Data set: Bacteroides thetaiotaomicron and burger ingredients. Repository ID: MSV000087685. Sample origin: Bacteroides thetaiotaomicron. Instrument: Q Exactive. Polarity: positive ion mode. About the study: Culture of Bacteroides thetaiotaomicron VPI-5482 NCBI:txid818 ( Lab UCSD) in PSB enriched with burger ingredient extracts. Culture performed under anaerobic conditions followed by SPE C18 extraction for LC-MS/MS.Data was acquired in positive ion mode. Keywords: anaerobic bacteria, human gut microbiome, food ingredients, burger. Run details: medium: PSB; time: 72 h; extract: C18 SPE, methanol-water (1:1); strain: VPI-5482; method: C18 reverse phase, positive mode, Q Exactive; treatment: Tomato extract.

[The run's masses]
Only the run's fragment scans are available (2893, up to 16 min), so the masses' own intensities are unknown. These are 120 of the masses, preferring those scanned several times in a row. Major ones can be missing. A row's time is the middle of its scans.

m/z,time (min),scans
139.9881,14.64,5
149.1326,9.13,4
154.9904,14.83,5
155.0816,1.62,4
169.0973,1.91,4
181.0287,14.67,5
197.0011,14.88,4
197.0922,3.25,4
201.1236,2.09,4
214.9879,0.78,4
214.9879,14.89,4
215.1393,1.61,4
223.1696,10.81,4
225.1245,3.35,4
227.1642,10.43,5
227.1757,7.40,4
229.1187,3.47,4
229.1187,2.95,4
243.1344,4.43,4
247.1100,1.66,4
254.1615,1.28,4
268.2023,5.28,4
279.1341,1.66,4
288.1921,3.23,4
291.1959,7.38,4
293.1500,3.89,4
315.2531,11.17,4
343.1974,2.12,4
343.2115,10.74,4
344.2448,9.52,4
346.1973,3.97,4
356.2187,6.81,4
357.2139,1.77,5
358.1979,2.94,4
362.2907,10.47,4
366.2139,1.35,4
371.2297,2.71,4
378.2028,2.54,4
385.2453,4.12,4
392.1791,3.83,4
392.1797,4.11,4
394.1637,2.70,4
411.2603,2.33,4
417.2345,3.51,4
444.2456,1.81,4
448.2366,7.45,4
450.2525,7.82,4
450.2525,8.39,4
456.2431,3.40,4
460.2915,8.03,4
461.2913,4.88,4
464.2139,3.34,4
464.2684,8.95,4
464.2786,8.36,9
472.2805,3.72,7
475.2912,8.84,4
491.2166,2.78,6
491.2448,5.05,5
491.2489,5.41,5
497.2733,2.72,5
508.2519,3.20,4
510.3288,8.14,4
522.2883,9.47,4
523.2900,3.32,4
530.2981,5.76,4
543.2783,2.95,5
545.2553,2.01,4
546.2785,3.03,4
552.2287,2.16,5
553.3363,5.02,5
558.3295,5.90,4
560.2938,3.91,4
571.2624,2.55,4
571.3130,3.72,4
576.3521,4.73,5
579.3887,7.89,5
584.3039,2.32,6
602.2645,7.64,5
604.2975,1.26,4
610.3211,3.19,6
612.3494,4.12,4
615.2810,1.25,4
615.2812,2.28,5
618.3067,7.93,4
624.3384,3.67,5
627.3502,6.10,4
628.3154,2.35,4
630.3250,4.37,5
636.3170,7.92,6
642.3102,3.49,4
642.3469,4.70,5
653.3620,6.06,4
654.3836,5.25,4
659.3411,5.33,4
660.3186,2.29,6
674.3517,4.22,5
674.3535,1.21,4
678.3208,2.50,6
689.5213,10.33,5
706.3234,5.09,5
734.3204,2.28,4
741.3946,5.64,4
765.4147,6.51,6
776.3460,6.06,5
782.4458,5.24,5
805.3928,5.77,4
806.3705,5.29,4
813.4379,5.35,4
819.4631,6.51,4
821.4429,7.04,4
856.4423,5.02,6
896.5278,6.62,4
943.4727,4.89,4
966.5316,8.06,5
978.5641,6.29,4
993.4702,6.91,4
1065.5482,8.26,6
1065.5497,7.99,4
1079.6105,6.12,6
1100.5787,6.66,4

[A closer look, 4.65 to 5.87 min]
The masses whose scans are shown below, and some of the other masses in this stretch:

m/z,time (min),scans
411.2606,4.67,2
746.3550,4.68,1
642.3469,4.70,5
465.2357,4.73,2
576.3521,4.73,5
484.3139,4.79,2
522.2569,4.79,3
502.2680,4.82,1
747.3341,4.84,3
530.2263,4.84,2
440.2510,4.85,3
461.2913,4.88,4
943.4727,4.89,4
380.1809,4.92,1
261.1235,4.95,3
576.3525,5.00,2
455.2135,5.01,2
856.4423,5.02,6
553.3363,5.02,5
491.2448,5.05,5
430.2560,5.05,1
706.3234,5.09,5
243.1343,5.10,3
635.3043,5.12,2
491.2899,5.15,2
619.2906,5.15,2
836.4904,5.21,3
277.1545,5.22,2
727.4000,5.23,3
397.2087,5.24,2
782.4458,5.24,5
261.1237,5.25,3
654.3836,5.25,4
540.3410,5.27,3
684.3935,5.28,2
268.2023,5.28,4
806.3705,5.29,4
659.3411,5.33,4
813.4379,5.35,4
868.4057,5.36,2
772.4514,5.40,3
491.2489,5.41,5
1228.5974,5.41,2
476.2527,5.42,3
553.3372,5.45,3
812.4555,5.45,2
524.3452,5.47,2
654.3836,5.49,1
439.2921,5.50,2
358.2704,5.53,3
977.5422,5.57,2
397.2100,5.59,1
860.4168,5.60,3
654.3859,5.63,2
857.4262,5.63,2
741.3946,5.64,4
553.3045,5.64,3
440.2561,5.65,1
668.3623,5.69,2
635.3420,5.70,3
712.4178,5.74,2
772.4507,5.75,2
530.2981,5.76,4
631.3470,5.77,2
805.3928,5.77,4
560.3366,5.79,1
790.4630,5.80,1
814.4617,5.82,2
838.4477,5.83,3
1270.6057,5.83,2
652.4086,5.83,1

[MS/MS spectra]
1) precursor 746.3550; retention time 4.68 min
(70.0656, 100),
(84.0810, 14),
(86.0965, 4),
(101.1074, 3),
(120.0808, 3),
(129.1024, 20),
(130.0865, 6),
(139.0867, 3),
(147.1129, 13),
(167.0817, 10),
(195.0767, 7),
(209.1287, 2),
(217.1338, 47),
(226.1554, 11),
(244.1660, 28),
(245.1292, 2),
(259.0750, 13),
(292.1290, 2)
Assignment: Ion formula C35H52N7O9S+; adduct and structure open. Estimated probability 0.98. Likely class: Polypeptides.
Peak assignments:
- 70.0656: C4H8N+
- 84.0810: C5H10N+
- 86.0965: C5H12N+
- 129.1024: C6H13N2O+
- 130.0865: C6H12NO2+
- 147.1129: C6H15N2O2+
- 167.0817: C8H11N2O2+
- 195.0767: C9H11N2O3+
- 217.1338: C13H17N2O+
- 226.1554: C11H20N3O2+
- 244.1660: C11H22N3O3+

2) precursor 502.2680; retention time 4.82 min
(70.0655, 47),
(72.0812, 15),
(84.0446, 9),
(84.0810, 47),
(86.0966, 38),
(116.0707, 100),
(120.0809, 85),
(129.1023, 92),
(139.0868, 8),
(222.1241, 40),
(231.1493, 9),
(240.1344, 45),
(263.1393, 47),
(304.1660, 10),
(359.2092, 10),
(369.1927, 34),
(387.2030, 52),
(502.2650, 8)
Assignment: C25H36N5O6+; most likely C25H35N5O6 as [M+H]+. No structure assigned. Estimated probability 0.95.
Peak assignments:
- 70.0655: C4H8N+
- 72.0812: C4H10N+
- 84.0446: C4H6NO+
- 84.0810: C5H10N+
- 86.0966: C5H12N+
- 116.0707: C5H10NO2+
- 120.0809: C8H10N+
- 129.1023: C6H13N2O+
- 139.0868: C7H11N2O+
- 222.1241: C11H16N3O2+
- 231.1493: C14H19N2O+
- 240.1344: C11H18N3O3+
- 263.1393: C14H19N2O3+
- 304.1660: C16H22N3O3+
- 369.1927: C20H25N4O3+
- 387.2030: C20H27N4O4+
- 502.2650: precursor
Ranked candidates for C25H35N5O6 [M+H]+:
- NCCCCC(NC(=O)C1CCC(=O)N1)C(=O)NC(Cc1ccccc1)C(=O)N1CCCC1C(=O)O (in silico) 0.20
- other 0.80

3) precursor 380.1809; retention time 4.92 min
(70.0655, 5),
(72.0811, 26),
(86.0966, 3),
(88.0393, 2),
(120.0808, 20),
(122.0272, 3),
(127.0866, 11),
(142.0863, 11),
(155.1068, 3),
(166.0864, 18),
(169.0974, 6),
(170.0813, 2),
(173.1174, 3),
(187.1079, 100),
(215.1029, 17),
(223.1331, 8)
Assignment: Level 3: related to the [M+H]+ ion of Glu-Val-Phe, CC(C)C(NC(=O)C(N)CCC(=O)O)C(=O)NC(Cc1ccccc1)C(=O)O, with -CH2 (-14.0157 Da). That gives C18H25N3O6 ([M+H]+). Likely change: one CH2 fewer (demethylated form or lower homolog). The formula is firmer than the structure.
Peak assignments:
- 72.0811: C4H10N+
- 88.0393: C3H6NO2+
- 120.0808: C8H10N+
- 142.0863: C7H12NO2+
- 166.0864: C9H12NO2+
- 169.0974: C8H13N2O2+
- 187.1079: C8H15N2O3+
- 215.1029: C9H15N2O4+

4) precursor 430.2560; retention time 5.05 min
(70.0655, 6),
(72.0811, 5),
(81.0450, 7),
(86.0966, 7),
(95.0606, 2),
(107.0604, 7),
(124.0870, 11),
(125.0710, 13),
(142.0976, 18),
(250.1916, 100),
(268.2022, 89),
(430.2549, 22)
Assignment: C20H36N3O7+; most likely C20H35N3O7 as [M+H]+. No structure assigned. Estimated probability 0.99. Likely class: Fatty Acyls.
Peak assignments:
- 70.0655: C4H8N+
- 72.0811: C4H10N+
- 81.0450: C4H5N2+
- 86.0966: C5H12N+
- 107.0604: C6H7N2+
- 124.0870: C6H10N3+
- 125.0710: C6H9N2O+
- 142.0976: C6H12N3O+
- 250.1916: C14H24N3O+
- 268.2022: C14H26N3O2+
- 430.2549: precursor
Ranked candidates for C20H35N3O7 [M+H]+:
- CCCCCCCC(=O)NC(COC1OC(CO)C(O)C(O)C1O)Cc1cnc[nH]1 (in silico) 0.22
- other 0.78

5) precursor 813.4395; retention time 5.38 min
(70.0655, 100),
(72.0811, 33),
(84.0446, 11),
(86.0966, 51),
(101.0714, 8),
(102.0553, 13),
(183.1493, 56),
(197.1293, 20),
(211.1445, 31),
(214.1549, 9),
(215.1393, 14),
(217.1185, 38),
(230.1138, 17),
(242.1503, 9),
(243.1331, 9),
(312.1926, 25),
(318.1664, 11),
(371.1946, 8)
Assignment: Ion formula probably C36H61N8O13+. This scan alone may not settle the call. Estimated probability 0.72.
Peak assignments:
- 70.0655: C4H8N+
- 72.0811: C4H10N+
- 84.0446: C4H6NO+
- 86.0966: C5H12N+
- 101.0714: C4H9N2O+
- 102.0553: C4H8NO2+
- 183.1493: C10H19N2O+
- 197.1293: C10H17N2O2+
- 211.1445: C11H19N2O2+
- 214.1549: C10H20N3O2+
- 215.1393: C10H19N2O3+
- 217.1185: C9H17N2O4+
- 230.1138: C9H16N3O4+
- 242.1503: C11H20N3O3+
- 318.1664: C13H24N3O6+
- 371.1946: C17H23N8O2+

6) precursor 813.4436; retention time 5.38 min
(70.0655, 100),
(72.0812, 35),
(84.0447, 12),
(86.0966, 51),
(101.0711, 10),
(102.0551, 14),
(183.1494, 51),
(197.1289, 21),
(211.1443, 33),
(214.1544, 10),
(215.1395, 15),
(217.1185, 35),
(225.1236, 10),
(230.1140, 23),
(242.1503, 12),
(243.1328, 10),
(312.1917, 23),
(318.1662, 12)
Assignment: Low-mass fragments fit 102.0551 C4H8NO2+, 101.0711 C4H9N2O+, 86.0966 C5H12N+, 84.0447 C4H6NO+, 72.0812 C4H10N+, 70.0655 C4H8N+. No formula scored well. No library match.

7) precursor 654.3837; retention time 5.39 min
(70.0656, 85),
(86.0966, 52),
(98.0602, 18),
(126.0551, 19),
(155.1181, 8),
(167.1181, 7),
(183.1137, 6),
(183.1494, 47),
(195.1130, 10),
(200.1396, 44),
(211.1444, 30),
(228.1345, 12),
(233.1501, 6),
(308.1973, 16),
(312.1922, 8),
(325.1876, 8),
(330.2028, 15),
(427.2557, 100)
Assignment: [M+H]+ of C30H51N7O9; a weak lead is CCC(C)C(NC(=O)C(N)CC(N)=O)C(=O)N1CCCC1C(=O)N1CCCC1C(=O)NC(CC(C)C)C(=O)NC(C(=O)O)C(C)O or something close to it. Estimated probability 0.52. Likely class: Polypeptides.
Peak assignments:
- 70.0656: C4H8N+
- 86.0966: C5H12N+
- 98.0602: C5H8NO+
- 126.0551: C6H8NO2+
- 155.1181: C8H15N2O+
- 167.1181: C9H15N2O+
- 183.1137: C9H15N2O2+
- 183.1494: C10H19N2O+
- 195.1130: C10H15N2O2+
- 200.1396: C9H18N3O2+
- 211.1444: C11H19N2O2+
- 228.1345: C10H18N3O3+
- 233.1501: C10H21N2O4+
- 308.1973: C16H26N3O3+
- 312.1922: C15H26N3O4+
- 325.1876: C15H25N4O4+
- 330.2028: C15H28N3O5+
- 427.2557: C20H35N4O6+

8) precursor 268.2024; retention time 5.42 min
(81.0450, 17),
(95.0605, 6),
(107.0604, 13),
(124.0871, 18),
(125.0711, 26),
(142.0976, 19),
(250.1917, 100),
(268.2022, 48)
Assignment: [M+H]+ of C14H25N3O2; best candidate, uncertain: CCCCCCCC(=O)NC(CO)Cc1cnc[nH]1. Estimated probability 0.63. Likely class: Fatty Acyls.
Peak assignments:
- 81.0450: C4H5N2+
- 95.0605: C5H7N2+
- 107.0604: C6H7N2+
- 124.0871: C6H10N3+
- 125.0711: C6H9N2O+
- 142.0976: C6H12N3O+
- 250.1917: C14H24N3O+ (loss of H2O)
- 268.2022: precursor
Ranked candidates for C14H25N3O2 [M+H]+:
- CCCCCCCC(=O)NC(CO)Cc1cnc[nH]1 0.63
- other 0.37

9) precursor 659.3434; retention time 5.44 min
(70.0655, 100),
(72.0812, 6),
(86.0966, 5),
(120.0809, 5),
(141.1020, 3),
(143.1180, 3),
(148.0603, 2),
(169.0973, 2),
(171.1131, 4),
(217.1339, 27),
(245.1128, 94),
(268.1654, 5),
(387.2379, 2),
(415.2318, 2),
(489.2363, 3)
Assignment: [M+H]+ of C32H46N6O9; probably CC(NC(=O)C(N)C(C)C)C(=O)N1CCCC1C(=O)NC(Cc1ccccc1)C(=O)N1CCCC1C(=O)NC(CCC(=O)O)C(=O)O or a near isomer. Estimated probability 0.74. Likely class: Carboxylic acids and derivatives.
Peak assignments:
- 70.0655: C4H8N+
- 72.0812: C4H10N+
- 86.0966: C5H12N+
- 120.0809: C8H10N+
- 171.1131: C8H15N2O2+
- 217.1339: C13H17N2O+
- 245.1128: C10H17N2O5+
- 268.1654: C13H22N3O3+

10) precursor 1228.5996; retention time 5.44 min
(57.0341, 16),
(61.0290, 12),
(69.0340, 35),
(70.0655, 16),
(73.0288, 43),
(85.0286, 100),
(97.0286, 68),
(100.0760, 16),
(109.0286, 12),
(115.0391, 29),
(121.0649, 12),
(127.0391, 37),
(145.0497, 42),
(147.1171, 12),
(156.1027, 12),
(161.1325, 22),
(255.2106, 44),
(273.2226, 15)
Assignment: C56H94NO28+; most likely C56H90O28 as [M+NH4]+. No structure assigned. Estimated probability 0.80. Likely class: Steroids and steroid derivatives.
Peak assignments:
- 57.0341: C3H5O+
- 61.0290: C2H5O2+
- 69.0340: C4H5O+
- 73.0288: C3H5O2+
- 85.0286: C4H5O2+
- 97.0286: C5H5O2+
- 109.0286: C6H5O2+
- 115.0391: C5H7O3+
- 121.0649: C8H9O+
- 127.0391: C6H7O3+
- 145.0497: C6H9O4+
- 147.1171: C11H15+
- 156.1027: C8H14NO2+
- 161.1325: C12H17+
- 255.2106: C19H27+
- 273.2226: C19H29O+

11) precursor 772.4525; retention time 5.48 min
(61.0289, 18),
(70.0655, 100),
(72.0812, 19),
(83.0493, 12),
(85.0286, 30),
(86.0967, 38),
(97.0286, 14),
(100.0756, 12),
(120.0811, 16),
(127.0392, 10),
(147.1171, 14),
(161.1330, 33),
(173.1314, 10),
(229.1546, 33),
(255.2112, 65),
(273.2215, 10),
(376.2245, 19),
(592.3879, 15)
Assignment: Neutral losses: C6H12O6 to 592.3879. Low-mass fragments fit 161.1330 C12H17+, 147.1171 C11H15+, 127.0392 C6H7O3+, 120.0811 C8H10N+, 100.0756 C5H10NO+, 97.0286 C5H5O2+, 86.0967 C5H12N+, 85.0286 C4H5O2+, 83.0493 C5H7O+, 72.0812 C4H10N+, 70.0655 C4H8N+, 61.0289 C2H5O2+. No formula scored well. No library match.

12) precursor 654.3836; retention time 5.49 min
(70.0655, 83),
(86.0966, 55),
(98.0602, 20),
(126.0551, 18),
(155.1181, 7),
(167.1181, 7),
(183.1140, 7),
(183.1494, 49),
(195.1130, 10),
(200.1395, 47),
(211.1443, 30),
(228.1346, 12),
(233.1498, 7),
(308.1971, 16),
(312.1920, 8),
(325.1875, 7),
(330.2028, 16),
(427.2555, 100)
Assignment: [M+H]+ of C30H51N7O9; a weak lead is CCC(C)C(NC(=O)C(N)CC(N)=O)C(=O)N1CCCC1C(=O)N1CCCC1C(=O)NC(CC(C)C)C(=O)NC(C(=O)O)C(C)O or something close to it. Estimated probability 0.52. Likely class: Polypeptides.
Peak assignments:
- 70.0655: C4H8N+
- 86.0966: C5H12N+
- 98.0602: C5H8NO+
- 126.0551: C6H8NO2+
- 155.1181: C8H15N2O+
- 167.1181: C9H15N2O+
- 183.1494: C10H19N2O+
- 195.1130: C10H15N2O2+
- 200.1395: C9H18N3O2+
- 211.1443: C11H19N2O2+
- 228.1346: C10H18N3O3+
- 233.1498: C10H21N2O4+
- 308.1971: C16H26N3O3+
- 312.1920: C15H26N3O4+
- 325.1875: C15H25N4O4+
- 330.2028: C15H28N3O5+
- 427.2555: C20H35N4O6+

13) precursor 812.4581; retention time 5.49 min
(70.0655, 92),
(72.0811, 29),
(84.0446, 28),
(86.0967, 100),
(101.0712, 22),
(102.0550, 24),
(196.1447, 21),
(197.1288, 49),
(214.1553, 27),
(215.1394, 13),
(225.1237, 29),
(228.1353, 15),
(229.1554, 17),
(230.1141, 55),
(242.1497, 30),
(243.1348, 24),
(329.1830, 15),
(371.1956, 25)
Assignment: Low-mass fragments fit 102.0550 C4H8NO2+, 101.0712 C4H9N2O+, 86.0967 C5H12N+, 84.0446 C4H6NO+, 72.0811 C4H10N+, 70.0655 C4H8N+. No formula scored well. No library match.

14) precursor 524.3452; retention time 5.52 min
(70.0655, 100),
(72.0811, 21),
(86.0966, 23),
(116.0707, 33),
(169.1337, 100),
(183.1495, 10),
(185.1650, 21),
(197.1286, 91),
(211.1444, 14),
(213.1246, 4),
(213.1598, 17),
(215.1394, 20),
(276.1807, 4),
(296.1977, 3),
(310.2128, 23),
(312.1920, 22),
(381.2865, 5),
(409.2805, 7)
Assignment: [M+H]+ of C26H45N5O6; a weak lead is CC(C)CC(NC(=O)C(N)C(C)C)C(=O)N1CCCC1C(=O)NC(C(=O)N1CCCC1C(=O)O)C(C)C or something close to it. Estimated probability 0.61. Likely class: Polypeptides.
Peak assignments:
- 70.0655: C4H8N+
- 72.0811: C4H10N+
- 86.0966: C5H12N+
- 116.0707: C5H10NO2+
- 169.1337: C9H17N2O+
- 183.1495: C10H19N2O+
- 185.1650: C10H21N2O+
- 197.1286: C10H17N2O2+
- 211.1444: C11H19N2O2+
- 213.1246: C10H17N2O3+
- 213.1598: C11H21N2O2+
- 215.1394: C10H19N2O3+
- 310.2128: C16H28N3O3+
- 312.1920: C15H26N3O4+
- 381.2865: C20H37N4O3+
- 409.2805: C21H37N4O4+

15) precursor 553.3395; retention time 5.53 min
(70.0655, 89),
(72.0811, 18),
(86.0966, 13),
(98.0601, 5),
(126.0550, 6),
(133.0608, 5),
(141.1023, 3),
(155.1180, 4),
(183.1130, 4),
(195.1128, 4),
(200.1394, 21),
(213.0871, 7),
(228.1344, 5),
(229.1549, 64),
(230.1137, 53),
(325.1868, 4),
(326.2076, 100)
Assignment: Low-mass fragments fit 126.0550 C6H8NO2+, 86.0966 C5H12N+, 72.0811 C4H10N+, 70.0655 C4H8N+. Ranked ion formulas (unconfirmed): C31H45N4O5+, score 0.13. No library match.

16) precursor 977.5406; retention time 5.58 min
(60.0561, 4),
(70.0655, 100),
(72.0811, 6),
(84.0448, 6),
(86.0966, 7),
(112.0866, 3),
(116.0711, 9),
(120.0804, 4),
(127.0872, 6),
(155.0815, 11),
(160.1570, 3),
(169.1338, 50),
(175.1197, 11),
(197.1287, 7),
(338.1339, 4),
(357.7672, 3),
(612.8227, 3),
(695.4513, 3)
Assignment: Ion formula probably C44H73N12O13+. Estimated probability 0.56.
Peak assignments:
- 70.0655: C4H8N+
- 72.0811: C4H10N+
- 84.0448: C4H6NO+
- 86.0966: C5H12N+
- 116.0711: C5H10NO2+
- 127.0872: C6H11N2O+
- 155.0815: C7H11N2O2+
- 169.1338: C9H17N2O+
- 175.1197: C6H15N4O2+
- 197.1287: C10H17N2O2+

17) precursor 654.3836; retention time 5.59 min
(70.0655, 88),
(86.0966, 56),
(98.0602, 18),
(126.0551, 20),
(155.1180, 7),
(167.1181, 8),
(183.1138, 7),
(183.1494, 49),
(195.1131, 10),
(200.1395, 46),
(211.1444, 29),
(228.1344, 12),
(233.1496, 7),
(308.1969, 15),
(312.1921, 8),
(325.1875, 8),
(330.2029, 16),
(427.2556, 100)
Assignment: [M+H]+ of C30H51N7O9; a weak lead is CCC(C)C(NC(=O)C(N)CC(N)=O)C(=O)N1CCCC1C(=O)N1CCCC1C(=O)NC(CC(C)C)C(=O)NC(C(=O)O)C(C)O or something close to it. Estimated probability 0.52. Likely class: Polypeptides.
Peak assignments:
- 70.0655: C4H8N+
- 86.0966: C5H12N+
- 98.0602: C5H8NO+
- 126.0551: C6H8NO2+
- 155.1180: C8H15N2O+
- 167.1181: C9H15N2O+
- 183.1138: C9H15N2O2+
- 183.1494: C10H19N2O+
- 195.1131: C10H15N2O2+
- 200.1395: C9H18N3O2+
- 211.1444: C11H19N2O2+
- 228.1344: C10H18N3O3+
- 233.1496: C10H21N2O4+
- 308.1969: C16H26N3O3+
- 312.1921: C15H26N3O4+
- 325.1875: C15H25N4O4+
- 330.2029: C15H28N3O5+
- 427.2556: C20H35N4O6+

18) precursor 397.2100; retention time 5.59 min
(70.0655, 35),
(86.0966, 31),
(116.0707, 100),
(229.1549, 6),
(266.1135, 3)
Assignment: C18H29N4O6+; most likely C18H28N4O6 as [M+H]+. No structure assigned. Estimated probability 0.87. Likely class: Polypeptides.
Peak assignments:
- 70.0655: C4H8N+
- 86.0966: C5H12N+
- 116.0707: C5H10NO2+
- 229.1549: C11H21N2O3+
Ranked candidates for C18H28N4O6 [M+H]+:
- CC(C)CC(NC(=O)CNC(=O)C1CCC(=O)N1)C(=O)N1CCCC1C(=O)O (in silico) 0.14
- CCC(C)C(NC(=O)CNC(=O)C1CCC(=O)N1)C(=O)N1CCCC1C(=O)O (in silico) 0.06
- other 0.80

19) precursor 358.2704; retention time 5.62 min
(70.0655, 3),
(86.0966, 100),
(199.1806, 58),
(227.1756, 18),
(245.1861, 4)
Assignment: C18H36N3O4+; most likely C18H35N3O4 as [M+H]+. No structure assigned. Estimated probability 0.99.
Peak assignments:
- 86.0966: C5H12N+
- 199.1806: C11H23N2O+
- 227.1756: C12H23N2O2+
Ranked candidates for C18H35N3O4 [M+H]+:
- Leu-leu-leu, CC(C)CC(N)C(=O)NC(CC(C)C)C(=O)NC(CC(C)C)C(=O)O 0.15
- Ile-Ile-Ile, CCC(C)C(N)C(=O)NC(C(=O)NC(C(=O)O)C(C)CC)C(C)CC 0.04
- other 0.81

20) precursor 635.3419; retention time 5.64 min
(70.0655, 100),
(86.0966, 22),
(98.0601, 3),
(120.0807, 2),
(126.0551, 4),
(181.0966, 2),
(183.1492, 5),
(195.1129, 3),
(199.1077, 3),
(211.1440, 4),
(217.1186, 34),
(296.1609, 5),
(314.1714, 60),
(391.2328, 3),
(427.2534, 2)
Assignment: Ion formula probably C30H47N6O9+. Estimated probability 0.89.
Peak assignments:
- 70.0655: C4H8N+
- 86.0966: C5H12N+
- 126.0551: C6H8NO2+
- 183.1492: C10H19N2O+
- 217.1186: C9H17N2O4+
- 296.1609: C14H22N3O4+
- 314.1714: C14H24N3O5+

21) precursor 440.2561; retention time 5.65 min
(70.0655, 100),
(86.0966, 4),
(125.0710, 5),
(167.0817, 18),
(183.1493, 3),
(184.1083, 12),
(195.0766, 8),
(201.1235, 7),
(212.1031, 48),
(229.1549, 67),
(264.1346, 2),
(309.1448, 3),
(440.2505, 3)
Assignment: Low-mass fragments fit 167.0817 C8H11N2O2+, 70.0655 C4H8N+. No formula scored well. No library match.

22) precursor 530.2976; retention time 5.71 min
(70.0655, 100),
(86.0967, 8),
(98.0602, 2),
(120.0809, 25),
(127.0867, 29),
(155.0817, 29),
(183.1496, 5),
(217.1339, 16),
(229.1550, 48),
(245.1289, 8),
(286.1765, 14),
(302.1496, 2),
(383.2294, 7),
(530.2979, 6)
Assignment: [M+H]+ of C27H39N5O6; a weak lead is CCC(C)C(NC(=O)C1CCCN1C(=O)CNC(=O)C1CCCN1C(=O)C(N)Cc1ccccc1)C(=O)O or something close to it. Estimated probability 0.53. Likely class: Polypeptides.
Peak assignments:
- 70.0655: C4H8N+
- 86.0967: C5H12N+
- 120.0809: C8H10N+
- 127.0867: C6H11N2O+
- 155.0817: C7H11N2O2+
- 183.1496: C10H19N2O+
- 217.1339: C13H17N2O+
- 229.1550: C11H21N2O3+
- 245.1289: C14H17N2O2+
- 286.1765: C13H24N3O4+
- 383.2294: C18H31N4O5+
- 530.2979: precursor
Ranked candidates for C27H39N5O6 [M+H]+:
- CCC(C)C(NC(=O)C1CCCN1C(=O)CNC(=O)C1CCCN1C(=O)C(N)Cc1ccccc1)C(=O)O 0.40
- CC(C)CC(NC(=O)C1CCCN1C(=O)CNC(=O)C1CCCN1C(=O)C(N)Cc1ccccc1)C(=O)O (in silico) 0.04
- other 0.56

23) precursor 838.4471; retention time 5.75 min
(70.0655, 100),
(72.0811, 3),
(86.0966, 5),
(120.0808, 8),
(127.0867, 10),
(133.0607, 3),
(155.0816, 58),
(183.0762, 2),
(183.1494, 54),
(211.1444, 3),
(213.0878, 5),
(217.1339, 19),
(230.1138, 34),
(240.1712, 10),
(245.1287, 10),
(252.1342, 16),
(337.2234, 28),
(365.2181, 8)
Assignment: [M+H]+ of C41H59N9O10; a weak lead is CCC(C)C(NC(=O)C1CCCN1C(=O)CNC(=O)C1CCCN1C(=O)C(Cc1ccccc1)NC(=O)C1CCCN1)C(=O)N1CCCC1C(=O)NC(CC(N)=O)C(=O)O or something close to it. Estimated probability 0.51. Likely class: Peptidomimetics.
Peak assignments:
- 70.0655: C4H8N+
- 86.0966: C5H12N+
- 120.0808: C8H10N+
- 127.0867: C6H11N2O+
- 155.0816: C7H11N2O2+
- 183.1494: C10H19N2O+
- 217.1339: C13H17N2O+
- 230.1138: C9H16N3O4+
- 240.1712: C12H22N3O2+
- 245.1287: C14H17N2O2+
- 252.1342: C12H18N3O3+
Ranked candidates for C41H59N9O10 [M+H]+:
- CCC(C)C(NC(=O)C1CCCN1C(=O)CNC(=O)C1CCCN1C(=O)C(Cc1ccccc1)NC(=O)C1CCCN1)C(=O)N1CCCC1C(=O)NC(CC(N)=O)C(=O)O 0.42
- CC(C)CC(NC(=O)C1CCCN1C(=O)CNC(=O)C1CCCN1C(=O)C(Cc1ccccc1)NC(=O)C1CCCN1)C(=O)N1CCCC1C(=O)NC(CC(N)=O)C(=O)O (in silico) 0.03
- other 0.55

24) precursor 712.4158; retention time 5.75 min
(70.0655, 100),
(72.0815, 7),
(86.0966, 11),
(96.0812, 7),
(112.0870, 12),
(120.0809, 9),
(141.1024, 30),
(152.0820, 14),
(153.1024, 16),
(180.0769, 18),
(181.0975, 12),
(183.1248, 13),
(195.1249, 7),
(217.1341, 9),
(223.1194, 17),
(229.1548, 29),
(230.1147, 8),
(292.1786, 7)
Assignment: Low-mass fragments fit 153.1024 C8H13N2O+, 152.0820 C7H10N3O+, 141.1024 C7H13N2O+, 120.0809 C8H10N+, 112.0870 C5H10N3+, 96.0812 C6H10N+, 86.0966 C5H12N+, 70.0655 C4H8N+. No formula scored well. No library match.

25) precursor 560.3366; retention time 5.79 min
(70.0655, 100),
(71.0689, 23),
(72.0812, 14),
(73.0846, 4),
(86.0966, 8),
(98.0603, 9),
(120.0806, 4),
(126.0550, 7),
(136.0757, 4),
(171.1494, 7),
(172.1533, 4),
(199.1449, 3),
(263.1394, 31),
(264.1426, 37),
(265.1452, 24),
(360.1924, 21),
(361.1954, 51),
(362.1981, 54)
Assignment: Ion formula probably C29H44N5O6+. The selected precursor is its M+2 isotope peak. Estimated probability 0.53.

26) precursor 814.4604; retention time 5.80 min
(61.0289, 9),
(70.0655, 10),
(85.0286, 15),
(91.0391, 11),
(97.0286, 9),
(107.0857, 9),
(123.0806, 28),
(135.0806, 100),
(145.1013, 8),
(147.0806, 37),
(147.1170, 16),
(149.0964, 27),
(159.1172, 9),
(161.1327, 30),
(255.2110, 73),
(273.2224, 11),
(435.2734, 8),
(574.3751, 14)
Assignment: Low-mass fragments fit 161.1327 C12H17+, 159.1172 C12H15+, 149.0964 C10H13O+, 147.1170 C11H15+, 145.1013 C11H13+, 135.0806 C9H11O+, 123.0806 C8H11O+, 107.0857 C8H11+, 97.0286 C5H5O2+, 91.0391 C3H7O3+, 85.0286 C4H5O2+, 70.0655 C4H8N+, 61.0289 C2H5O2+. No formula scored well. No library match.

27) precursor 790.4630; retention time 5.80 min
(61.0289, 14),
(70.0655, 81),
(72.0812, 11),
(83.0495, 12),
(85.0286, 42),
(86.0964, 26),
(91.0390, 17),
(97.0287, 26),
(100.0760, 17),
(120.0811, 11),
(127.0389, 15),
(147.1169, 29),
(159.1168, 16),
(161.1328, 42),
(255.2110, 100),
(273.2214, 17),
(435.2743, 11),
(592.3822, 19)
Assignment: Low-mass fragments fit 161.1328 C12H17+, 159.1168 C12H15+, 147.1169 C11H15+, 127.0389 C6H7O3+, 120.0811 C8H10N+, 100.0760 C5H10NO+, 97.0287 C5H5O2+, 91.0390 C3H7O3+, 86.0964 C5H12N+, 85.0286 C4H5O2+, 83.0495 C5H7O+, 72.0812 C4H10N+, 70.0655 C4H8N+, 61.0289 C2H5O2+. No formula scored well. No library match.

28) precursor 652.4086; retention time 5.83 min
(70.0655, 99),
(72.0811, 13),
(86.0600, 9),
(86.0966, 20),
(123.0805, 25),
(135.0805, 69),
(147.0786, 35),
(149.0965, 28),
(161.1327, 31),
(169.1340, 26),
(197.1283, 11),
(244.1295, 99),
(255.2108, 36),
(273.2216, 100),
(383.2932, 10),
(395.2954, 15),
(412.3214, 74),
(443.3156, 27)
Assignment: Low-mass fragments fit 169.1340 C9H17N2O+, 161.1327 C12H17+, 149.0965 C10H13O+, 135.0805 C9H11O+, 123.0805 C8H11O+, 86.0966 C5H12N+, 86.0600 C4H8NO+, 72.0811 C4H10N+, 70.0655 C4H8N+. No formula scored well. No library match.

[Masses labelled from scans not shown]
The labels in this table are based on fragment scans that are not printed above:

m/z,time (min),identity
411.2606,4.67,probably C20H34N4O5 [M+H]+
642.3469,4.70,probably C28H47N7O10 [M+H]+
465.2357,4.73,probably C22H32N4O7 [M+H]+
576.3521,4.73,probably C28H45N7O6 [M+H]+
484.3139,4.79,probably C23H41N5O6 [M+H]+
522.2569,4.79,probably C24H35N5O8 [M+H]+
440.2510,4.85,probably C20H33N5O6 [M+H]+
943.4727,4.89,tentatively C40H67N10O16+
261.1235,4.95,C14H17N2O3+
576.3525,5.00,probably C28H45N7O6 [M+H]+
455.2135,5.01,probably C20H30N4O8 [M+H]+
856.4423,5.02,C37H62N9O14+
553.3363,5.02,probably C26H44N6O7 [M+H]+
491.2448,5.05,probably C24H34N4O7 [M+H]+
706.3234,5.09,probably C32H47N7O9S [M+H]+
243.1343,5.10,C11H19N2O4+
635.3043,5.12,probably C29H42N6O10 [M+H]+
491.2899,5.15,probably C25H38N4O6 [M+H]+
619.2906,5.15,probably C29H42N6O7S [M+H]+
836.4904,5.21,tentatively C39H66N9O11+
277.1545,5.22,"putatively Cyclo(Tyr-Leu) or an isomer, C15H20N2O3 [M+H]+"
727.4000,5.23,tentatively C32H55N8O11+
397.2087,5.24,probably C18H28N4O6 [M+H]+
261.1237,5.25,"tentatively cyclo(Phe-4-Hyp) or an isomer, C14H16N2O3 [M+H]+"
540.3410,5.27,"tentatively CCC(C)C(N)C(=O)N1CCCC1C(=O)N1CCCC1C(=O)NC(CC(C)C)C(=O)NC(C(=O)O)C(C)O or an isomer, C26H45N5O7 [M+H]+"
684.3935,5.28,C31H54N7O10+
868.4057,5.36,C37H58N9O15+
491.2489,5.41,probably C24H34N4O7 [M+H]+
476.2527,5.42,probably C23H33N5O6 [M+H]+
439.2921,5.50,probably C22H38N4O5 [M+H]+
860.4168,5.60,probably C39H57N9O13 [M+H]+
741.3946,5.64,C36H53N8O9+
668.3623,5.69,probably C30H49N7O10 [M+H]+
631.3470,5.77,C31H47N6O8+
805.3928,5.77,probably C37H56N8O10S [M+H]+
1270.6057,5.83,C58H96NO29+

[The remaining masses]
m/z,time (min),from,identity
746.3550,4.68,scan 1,C35H52N7O9S+
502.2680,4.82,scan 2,probably C25H35N5O6 [M+H]+
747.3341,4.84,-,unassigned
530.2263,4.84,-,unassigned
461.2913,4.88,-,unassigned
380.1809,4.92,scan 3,probably C18H25N3O6 [M+H]+
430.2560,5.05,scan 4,probably C20H35N3O7 [M+H]+
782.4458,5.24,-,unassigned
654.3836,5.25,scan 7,"tentatively CCC(C)C(NC(=O)C(N)CC(N)=O)C(=O)N1CCCC1C(=O)N1CCCC1C(=O)NC(CC(C)C)C(=O)NC(C(=O)O)C(C)O or an isomer, C30H51N7O9 [M+H]+"
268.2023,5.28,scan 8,"tentatively CCCCCCCC(=O)NC(CO)Cc1cnc[nH]1, C14H25N3O2 [M+H]+"
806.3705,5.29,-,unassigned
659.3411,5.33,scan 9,"likely CC(NC(=O)C(N)C(C)C)C(=O)N1CCCC1C(=O)NC(Cc1ccccc1)C(=O)N1CCCC1C(=O)NC(CCC(=O)O)C(=O)O or an isomer, C32H46N6O9 [M+H]+"
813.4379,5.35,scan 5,tentatively C36H61N8O13+
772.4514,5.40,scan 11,unassigned
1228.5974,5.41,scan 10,probably C56H90O28 [M+NH4]+
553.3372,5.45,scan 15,unassigned
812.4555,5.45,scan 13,unassigned
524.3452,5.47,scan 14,"tentatively CC(C)CC(NC(=O)C(N)C(C)C)C(=O)N1CCCC1C(=O)NC(C(=O)N1CCCC1C(=O)O)C(C)C or an isomer, C26H45N5O6 [M+H]+"
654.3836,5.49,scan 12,"tentatively CCC(C)C(NC(=O)C(N)CC(N)=O)C(=O)N1CCCC1C(=O)N1CCCC1C(=O)NC(CC(C)C)C(=O)NC(C(=O)O)C(C)O or an isomer, C30H51N7O9 [M+H]+"
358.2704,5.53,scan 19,probably C18H35N3O4 [M+H]+
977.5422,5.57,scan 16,tentatively C44H73N12O13+
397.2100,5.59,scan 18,probably C18H28N4O6 [M+H]+
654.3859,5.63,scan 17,"tentatively CCC(C)C(NC(=O)C(N)CC(N)=O)C(=O)N1CCCC1C(=O)N1CCCC1C(=O)NC(CC(C)C)C(=O)NC(C(=O)O)C(C)O or an isomer, C30H51N7O9 [M+H]+"
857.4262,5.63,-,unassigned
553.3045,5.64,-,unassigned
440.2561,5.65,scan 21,unassigned
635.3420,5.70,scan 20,tentatively C30H47N6O9+
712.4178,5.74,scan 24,unassigned
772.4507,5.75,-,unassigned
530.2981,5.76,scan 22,"tentatively CCC(C)C(NC(=O)C1CCCN1C(=O)CNC(=O)C1CCCN1C(=O)C(N)Cc1ccccc1)C(=O)O or an isomer, C27H39N5O6 [M+H]+"
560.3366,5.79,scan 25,perhaps an isotope peak of C29H44N5O6+
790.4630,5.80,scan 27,unassigned
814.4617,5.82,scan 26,unassigned
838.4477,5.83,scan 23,"tentatively CCC(C)C(NC(=O)C1CCCN1C(=O)CNC(=O)C1CCCN1C(=O)C(Cc1ccccc1)NC(=O)C1CCCN1)C(=O)N1CCCC1C(=O)NC(CC(N)=O)C(=O)O or an isomer, C41H59N9O10 [M+H]+"
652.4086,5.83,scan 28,unassigned